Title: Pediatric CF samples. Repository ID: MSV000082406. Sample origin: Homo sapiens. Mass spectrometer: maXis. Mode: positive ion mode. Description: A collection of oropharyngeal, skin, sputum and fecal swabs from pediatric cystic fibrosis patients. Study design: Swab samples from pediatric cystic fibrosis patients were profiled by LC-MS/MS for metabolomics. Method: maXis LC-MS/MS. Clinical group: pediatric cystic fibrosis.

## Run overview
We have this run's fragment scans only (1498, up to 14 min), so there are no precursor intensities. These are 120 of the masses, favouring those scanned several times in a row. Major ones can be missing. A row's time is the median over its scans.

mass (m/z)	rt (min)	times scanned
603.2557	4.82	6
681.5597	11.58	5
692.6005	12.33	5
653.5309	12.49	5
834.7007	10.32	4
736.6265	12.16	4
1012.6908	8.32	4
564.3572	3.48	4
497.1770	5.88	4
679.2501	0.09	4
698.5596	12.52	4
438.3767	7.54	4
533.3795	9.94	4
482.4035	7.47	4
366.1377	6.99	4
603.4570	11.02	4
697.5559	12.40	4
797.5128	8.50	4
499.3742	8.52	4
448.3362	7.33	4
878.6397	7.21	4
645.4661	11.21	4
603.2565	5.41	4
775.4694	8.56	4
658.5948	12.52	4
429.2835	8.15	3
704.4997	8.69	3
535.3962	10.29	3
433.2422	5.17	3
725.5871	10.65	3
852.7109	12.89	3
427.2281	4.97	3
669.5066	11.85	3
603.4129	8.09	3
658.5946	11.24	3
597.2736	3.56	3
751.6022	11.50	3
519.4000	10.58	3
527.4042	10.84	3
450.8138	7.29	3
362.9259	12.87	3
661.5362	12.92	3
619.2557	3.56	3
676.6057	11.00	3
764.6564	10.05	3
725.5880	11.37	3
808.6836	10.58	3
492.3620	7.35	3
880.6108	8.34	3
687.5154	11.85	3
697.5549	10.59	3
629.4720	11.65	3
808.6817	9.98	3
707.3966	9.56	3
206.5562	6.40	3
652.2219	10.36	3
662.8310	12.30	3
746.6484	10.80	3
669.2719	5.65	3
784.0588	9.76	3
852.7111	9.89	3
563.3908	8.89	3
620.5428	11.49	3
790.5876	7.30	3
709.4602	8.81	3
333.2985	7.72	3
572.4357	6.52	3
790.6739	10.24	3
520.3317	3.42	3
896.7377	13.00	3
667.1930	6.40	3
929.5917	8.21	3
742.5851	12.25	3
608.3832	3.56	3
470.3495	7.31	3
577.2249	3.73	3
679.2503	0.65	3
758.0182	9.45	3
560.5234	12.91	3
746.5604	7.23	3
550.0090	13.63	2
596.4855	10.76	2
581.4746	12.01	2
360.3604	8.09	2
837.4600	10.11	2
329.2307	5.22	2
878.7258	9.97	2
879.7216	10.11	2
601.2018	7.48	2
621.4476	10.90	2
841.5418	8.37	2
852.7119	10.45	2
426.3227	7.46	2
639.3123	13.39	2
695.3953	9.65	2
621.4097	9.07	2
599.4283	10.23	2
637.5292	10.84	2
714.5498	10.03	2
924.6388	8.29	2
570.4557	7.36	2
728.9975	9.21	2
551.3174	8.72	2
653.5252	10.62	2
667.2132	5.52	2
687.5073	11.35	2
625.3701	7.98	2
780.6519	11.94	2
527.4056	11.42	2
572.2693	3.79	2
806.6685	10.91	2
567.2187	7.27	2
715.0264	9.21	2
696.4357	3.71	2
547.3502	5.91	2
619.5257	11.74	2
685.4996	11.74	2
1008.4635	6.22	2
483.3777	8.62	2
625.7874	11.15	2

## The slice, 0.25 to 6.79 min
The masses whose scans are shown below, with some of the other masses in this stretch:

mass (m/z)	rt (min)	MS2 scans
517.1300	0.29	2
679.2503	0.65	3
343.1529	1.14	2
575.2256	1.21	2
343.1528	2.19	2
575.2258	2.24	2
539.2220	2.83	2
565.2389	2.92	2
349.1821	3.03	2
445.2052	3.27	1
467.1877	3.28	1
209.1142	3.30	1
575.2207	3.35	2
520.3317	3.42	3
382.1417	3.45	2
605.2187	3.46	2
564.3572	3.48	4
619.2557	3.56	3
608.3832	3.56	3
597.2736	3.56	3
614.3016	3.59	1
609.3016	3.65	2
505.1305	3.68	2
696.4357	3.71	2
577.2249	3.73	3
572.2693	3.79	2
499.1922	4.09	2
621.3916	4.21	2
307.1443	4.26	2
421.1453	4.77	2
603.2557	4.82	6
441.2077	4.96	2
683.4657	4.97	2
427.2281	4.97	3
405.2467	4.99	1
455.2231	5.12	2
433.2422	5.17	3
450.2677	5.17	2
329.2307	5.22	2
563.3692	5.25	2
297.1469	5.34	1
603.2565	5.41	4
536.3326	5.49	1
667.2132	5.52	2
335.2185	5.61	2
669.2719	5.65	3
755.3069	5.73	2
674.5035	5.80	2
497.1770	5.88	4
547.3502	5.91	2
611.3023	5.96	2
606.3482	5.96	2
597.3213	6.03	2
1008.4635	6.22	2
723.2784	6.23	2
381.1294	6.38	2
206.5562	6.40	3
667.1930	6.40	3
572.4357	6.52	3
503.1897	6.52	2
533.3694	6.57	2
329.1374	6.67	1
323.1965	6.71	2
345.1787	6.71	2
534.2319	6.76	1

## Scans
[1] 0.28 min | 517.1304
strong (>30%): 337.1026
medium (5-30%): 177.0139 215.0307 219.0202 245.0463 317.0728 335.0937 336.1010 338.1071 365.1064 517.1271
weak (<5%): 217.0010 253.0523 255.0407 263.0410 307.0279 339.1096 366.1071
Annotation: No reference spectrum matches. Candidate ion formulas, none certain: C19H26N4O11P+, score 0.08.

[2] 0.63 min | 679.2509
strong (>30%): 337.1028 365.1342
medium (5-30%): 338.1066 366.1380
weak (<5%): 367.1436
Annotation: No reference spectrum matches. Candidate ion formulas, none certain: C26H44N2NaO17+, score 0.12.

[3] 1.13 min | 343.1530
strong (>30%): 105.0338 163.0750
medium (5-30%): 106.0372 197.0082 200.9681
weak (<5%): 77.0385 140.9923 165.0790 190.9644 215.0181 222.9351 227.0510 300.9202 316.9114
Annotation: Tentatively Di(propylene glycol) dibenzoate, CC(COCC(C)OC(=O)c1ccccc1)OC(=O)c1ccccc1 (C20H22O5, [M+H]+). A better scan would help confirm this. (p = 0.53).
Candidates for C20H22O5 [M+H]+, with the chance of each:
- 53% Di(propylene glycol) dibenzoate, CC(COCC(C)OC(=O)c1ccccc1)OC(=O)c1ccccc1
- 13% 2-(2-benzoyloxypropoxy)propyl benzoate, CC(COC(=O)c1ccccc1)OCC(C)OC(=O)c1ccccc1
- 10% 3-(2-benzoyloxypropoxy)propyl benzoate, CC(COCCCOC(=O)c1ccccc1)OC(=O)c1ccccc1
- 24% none of these

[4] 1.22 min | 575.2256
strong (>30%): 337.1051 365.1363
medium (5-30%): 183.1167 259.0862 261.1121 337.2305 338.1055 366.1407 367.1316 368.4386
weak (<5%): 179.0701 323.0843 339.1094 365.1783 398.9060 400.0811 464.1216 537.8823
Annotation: C31H36NaO9+; most likely C31H36O9 as [M+Na]+. No structure assigned. A better scan would help confirm this. (p = 0.74)

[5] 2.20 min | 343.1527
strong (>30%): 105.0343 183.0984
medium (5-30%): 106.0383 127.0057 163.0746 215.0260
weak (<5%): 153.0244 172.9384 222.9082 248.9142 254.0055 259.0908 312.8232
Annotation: Composition C20H23O5+; not identified further. A better scan would help confirm this.

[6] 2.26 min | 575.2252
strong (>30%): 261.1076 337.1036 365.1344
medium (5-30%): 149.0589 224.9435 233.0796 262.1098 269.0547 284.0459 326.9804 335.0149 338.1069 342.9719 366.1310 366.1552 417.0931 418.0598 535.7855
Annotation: C31H36NaO9+; most likely C31H36O9 as [M+Na]+. No structure assigned. (p = 0.77)

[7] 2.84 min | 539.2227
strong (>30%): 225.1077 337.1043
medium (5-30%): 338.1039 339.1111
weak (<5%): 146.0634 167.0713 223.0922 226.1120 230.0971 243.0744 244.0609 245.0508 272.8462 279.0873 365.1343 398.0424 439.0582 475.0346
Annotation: Ion formula probably C28H36NaO9+. A better scan would help confirm this. (p = 0.82)

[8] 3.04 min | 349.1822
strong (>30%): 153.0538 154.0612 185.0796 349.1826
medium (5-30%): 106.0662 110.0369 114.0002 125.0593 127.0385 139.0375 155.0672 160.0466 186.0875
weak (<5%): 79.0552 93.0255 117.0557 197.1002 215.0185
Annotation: Tentatively heptaethylene glycol, OCCOCCOCCOCCOCCOCCOCCO (C14H30O8, [M+Na]+). Another ion of the same compound would help confirm this. (p = 0.53)

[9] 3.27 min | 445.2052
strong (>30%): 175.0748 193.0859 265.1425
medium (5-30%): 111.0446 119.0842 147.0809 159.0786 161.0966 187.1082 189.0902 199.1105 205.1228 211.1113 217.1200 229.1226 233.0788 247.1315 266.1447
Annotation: Level 3: C21H32O10 | [M+H]+ | CC(C=CC1(O)C2(C)COC1(C)CC(OC1OC(CO)C(O)C(O)C1O)C2)=CC(=O)O or isomer. Compound class: Lipids and lipid-like molecules / Prenol lipids.

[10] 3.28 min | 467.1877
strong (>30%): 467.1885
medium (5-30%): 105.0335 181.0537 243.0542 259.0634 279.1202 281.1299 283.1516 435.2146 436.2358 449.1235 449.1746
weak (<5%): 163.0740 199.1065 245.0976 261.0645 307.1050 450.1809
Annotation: Comes out with scan 9, and the two masses fit one molecule, C21H32O10, as [M+H]+ there and [M+Na]+ here. That would make the ion C21H32NaO10+.

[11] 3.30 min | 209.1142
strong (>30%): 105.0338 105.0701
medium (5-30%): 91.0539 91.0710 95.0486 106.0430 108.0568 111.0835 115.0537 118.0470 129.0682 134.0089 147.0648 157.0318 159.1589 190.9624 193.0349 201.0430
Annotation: Ion formula probably C10H18NaO3+. The call may need more than this one scan.

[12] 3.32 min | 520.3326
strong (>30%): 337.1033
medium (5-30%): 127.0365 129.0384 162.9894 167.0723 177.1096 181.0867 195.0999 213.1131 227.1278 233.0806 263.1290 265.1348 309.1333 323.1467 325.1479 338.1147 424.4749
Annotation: Ion formula probably C22H50NO12+. A better scan would help confirm this. Some main peaks are unassigned, so the spectrum may be mixed.

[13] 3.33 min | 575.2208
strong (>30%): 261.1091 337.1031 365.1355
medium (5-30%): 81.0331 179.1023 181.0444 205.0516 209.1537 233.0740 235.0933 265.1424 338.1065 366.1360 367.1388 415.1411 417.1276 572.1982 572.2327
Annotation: Peaks explained: 337.1031 C18H18NaO5+, 265.1424 C15H21O4+, 261.1091 C13H18NaO4+. C31H36NaO9+; most likely C31H36O9 as [M+Na]+. No structure assigned. (p = 0.74)

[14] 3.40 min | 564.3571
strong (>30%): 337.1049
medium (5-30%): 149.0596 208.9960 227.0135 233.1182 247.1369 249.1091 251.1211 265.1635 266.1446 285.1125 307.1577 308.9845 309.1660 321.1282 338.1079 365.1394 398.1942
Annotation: Ion formula probably C24H54NO13+. A better scan would help confirm this. Some main peaks are unassigned, so the spectrum may be mixed.

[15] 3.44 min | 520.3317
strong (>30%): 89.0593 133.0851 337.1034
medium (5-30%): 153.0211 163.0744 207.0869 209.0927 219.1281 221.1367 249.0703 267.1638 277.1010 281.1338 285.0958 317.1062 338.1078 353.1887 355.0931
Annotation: Peaks explained: 221.1367 C10H21O5+, 133.0851 C6H13O3+, 89.0593 C4H9O2+. Ion formula probably C22H50NO12+.

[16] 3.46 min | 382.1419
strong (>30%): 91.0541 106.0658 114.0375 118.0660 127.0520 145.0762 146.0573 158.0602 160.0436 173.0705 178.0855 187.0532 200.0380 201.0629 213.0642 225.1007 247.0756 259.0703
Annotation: Ion formula probably C17H24N3O5S+. A better scan would help confirm this. (p = 0.74)

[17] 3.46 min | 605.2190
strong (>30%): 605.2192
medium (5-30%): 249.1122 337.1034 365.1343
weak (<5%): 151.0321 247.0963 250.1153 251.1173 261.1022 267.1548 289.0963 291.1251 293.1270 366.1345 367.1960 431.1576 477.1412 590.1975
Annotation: [M+Na]+ of C28H38O13; a weak lead is Lyoniresinol 9'-glucoside, COc1cc(C2c3c(cc(OC)c(O)c3OC)CC(CO)C2COC2OC(CO)C(O)C(O)C2O)cc(OC)c1O or something close to it. A better scan would help confirm this. (p = 0.57)

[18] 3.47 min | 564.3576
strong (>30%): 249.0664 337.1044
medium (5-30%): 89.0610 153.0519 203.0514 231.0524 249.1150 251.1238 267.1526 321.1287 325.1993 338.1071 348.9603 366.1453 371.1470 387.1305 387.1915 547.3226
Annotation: Ion formula probably C24H54NO13+. A better scan would help confirm this. Some main peaks are unassigned, so the spectrum may be mixed.

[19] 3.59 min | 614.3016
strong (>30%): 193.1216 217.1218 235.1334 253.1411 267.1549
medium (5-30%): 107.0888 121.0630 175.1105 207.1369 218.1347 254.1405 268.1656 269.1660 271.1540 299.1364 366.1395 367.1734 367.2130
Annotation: Ion formula probably C26H48NO15+. Another ion of the same compound would help confirm this.

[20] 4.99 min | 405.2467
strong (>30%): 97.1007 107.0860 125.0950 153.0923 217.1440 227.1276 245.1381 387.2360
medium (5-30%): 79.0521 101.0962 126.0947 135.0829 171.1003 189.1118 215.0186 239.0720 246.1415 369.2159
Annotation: Peaks explained: 387.2360 C20H35O7+, 245.1381 C12H21O5+, 227.1276 C12H19O4+, 125.0950 C8H13O+, 107.0860 C8H11+, 97.1007 C7H13+. C20H37O8+; most likely C20H36O8 as [M+H]+. No structure assigned. (p = 0.94)

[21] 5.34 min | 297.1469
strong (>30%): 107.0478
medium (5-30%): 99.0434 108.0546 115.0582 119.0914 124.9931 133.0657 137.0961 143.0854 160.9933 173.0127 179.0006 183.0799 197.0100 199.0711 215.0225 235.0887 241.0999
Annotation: Peaks explained: 183.0799 C13H11O+, 143.0854 C11H11+, 137.0961 C9H13O+. Composition C19H21O3+; not identified further.

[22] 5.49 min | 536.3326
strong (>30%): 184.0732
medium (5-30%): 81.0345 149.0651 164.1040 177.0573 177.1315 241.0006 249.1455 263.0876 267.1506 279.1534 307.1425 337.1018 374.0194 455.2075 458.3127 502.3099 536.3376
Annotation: Peaks explained: 263.0876 C7H20O8P+, 184.0732 C5H15NO4P+. Ion formula probably C26H51NO8P+. (p = 0.60) Class: Glycerophospholipids.

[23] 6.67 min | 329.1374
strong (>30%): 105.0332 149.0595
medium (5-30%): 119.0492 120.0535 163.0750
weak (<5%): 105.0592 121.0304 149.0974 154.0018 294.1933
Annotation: Fragment formulas: 163.0750 C10H11O2+, 149.0595 C9H9O2+, 119.0492 C8H7O+, 105.0332 C7H5O+. Composition C19H21O5+; not identified further. (p = 1.00) Class: Benzene and substituted derivatives.

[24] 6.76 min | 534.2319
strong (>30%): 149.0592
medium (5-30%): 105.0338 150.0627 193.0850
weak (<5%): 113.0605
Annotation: Assigned product ions: 149.0592 C9H9O2+, 105.0338 C7H5O+. C27H36NO10+; most likely C27H32O10 as [M+NH4]+. No structure assigned. (p = 0.95). Class: Benzene and substituted derivatives.
Candidates for C27H32O10 [M+NH4]+, with the chance of each:
- 20% O=C(CCCC(=O)OCCOCCOC(=O)c1ccccc1)OCCOCCOC(=O)c1ccccc1 (in silico)
- 80% none of these

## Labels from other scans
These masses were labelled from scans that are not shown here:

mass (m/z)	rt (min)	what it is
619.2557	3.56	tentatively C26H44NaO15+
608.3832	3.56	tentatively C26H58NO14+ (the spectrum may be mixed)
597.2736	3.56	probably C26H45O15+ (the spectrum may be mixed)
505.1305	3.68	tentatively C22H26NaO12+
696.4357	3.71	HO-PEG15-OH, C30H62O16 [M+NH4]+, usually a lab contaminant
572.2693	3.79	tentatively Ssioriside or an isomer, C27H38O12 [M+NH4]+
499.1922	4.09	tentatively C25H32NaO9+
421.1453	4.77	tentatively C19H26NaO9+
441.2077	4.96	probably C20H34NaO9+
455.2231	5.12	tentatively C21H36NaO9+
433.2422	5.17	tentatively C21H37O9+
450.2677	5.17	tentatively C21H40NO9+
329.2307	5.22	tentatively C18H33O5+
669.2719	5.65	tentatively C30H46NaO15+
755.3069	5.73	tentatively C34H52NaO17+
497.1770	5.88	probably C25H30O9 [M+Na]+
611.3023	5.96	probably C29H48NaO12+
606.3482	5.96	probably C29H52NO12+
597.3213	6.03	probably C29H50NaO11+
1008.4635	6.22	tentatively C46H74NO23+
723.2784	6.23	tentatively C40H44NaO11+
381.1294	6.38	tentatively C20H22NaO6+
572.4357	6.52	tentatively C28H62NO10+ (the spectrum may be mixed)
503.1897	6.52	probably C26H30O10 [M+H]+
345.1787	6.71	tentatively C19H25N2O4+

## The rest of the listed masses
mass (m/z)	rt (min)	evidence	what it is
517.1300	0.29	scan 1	unassigned
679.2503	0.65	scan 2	unassigned
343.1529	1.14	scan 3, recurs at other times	tentatively Di(propylene glycol) dibenzoate, C20H22O5 [M+H]+, usually a lab contaminant (perhaps background, or a peak's tail)
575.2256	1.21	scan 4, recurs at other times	probably C31H36O9 [M+Na]+ (perhaps background, or a peak's tail)
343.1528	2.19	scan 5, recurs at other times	probably C20H23O5+ (perhaps background, or a peak's tail)
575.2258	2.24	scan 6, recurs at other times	probably C31H36O9 [M+Na]+ (perhaps background, or a peak's tail)
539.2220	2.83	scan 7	tentatively C28H36NaO9+
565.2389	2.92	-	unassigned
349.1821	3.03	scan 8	tentatively heptaethylene glycol, C14H30O8 [M+Na]+, usually a lab contaminant
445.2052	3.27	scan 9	tentatively CC(C=CC1(O)C2(C)COC1(C)CC(OC1OC(CO)C(O)C(O)C1O)C2)=CC(=O)O or an isomer, C21H32O10 [M+H]+
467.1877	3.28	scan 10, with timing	probably [M+Na]+ of the molecule that gives 445.2052 (C21H32O10)
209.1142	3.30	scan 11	tentatively C10H18NaO3+
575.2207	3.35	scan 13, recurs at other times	probably C31H36O9 [M+Na]+ (perhaps background, or a peak's tail)
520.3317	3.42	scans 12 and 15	tentatively C22H50NO12+ (the spectrum may be mixed)
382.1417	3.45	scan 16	tentatively C17H24N3O5S+
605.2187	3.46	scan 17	tentatively Lyoniresinol 9'-glucoside or an isomer, C28H38O13 [M+Na]+
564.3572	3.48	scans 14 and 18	tentatively C24H54NO13+ (the spectrum may be mixed)
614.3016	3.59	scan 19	tentatively C26H48NO15+
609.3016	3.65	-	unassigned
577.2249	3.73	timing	probably [M+Na]+ of the molecule that gives 572.2693 (tentatively Ssioriside or an isomer)
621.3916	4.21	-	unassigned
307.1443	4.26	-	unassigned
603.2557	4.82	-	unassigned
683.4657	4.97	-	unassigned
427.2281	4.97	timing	probably [M+Na]+ of the molecule that gives 405.2467 (C20H36O8)
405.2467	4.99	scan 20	probably C20H36O8 [M+H]+
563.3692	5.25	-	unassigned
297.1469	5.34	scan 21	probably C19H21O3+
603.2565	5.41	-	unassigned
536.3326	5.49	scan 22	tentatively C26H51NO8P+
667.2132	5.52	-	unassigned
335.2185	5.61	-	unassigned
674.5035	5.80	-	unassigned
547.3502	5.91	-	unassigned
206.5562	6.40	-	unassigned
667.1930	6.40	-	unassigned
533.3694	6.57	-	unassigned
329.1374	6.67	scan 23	C19H21O5+
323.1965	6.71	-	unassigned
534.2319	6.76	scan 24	probably C27H32O10 [M+NH4]+

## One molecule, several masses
- At 3.27 min, 2 masses probably come from one molecule, tentatively CC(C=CC1(O)C2(C)COC1(C)CC(OC1OC(CO)C(O)C(O)C1O)C2)=CC(=O)O or an isomer (C21H32O10): 445.2052 [M+H]+ and 467.1877 [M+Na]+.
- At 3.79 min, 2 masses probably come from one molecule, tentatively Ssioriside or an isomer (C27H38O12): 572.2693 [M+NH4]+ and 577.2249 [M+Na]+.
- At 4.99 min, 2 masses probably come from one molecule, C20H36O8: 405.2467 [M+H]+ and 427.2281 [M+Na]+.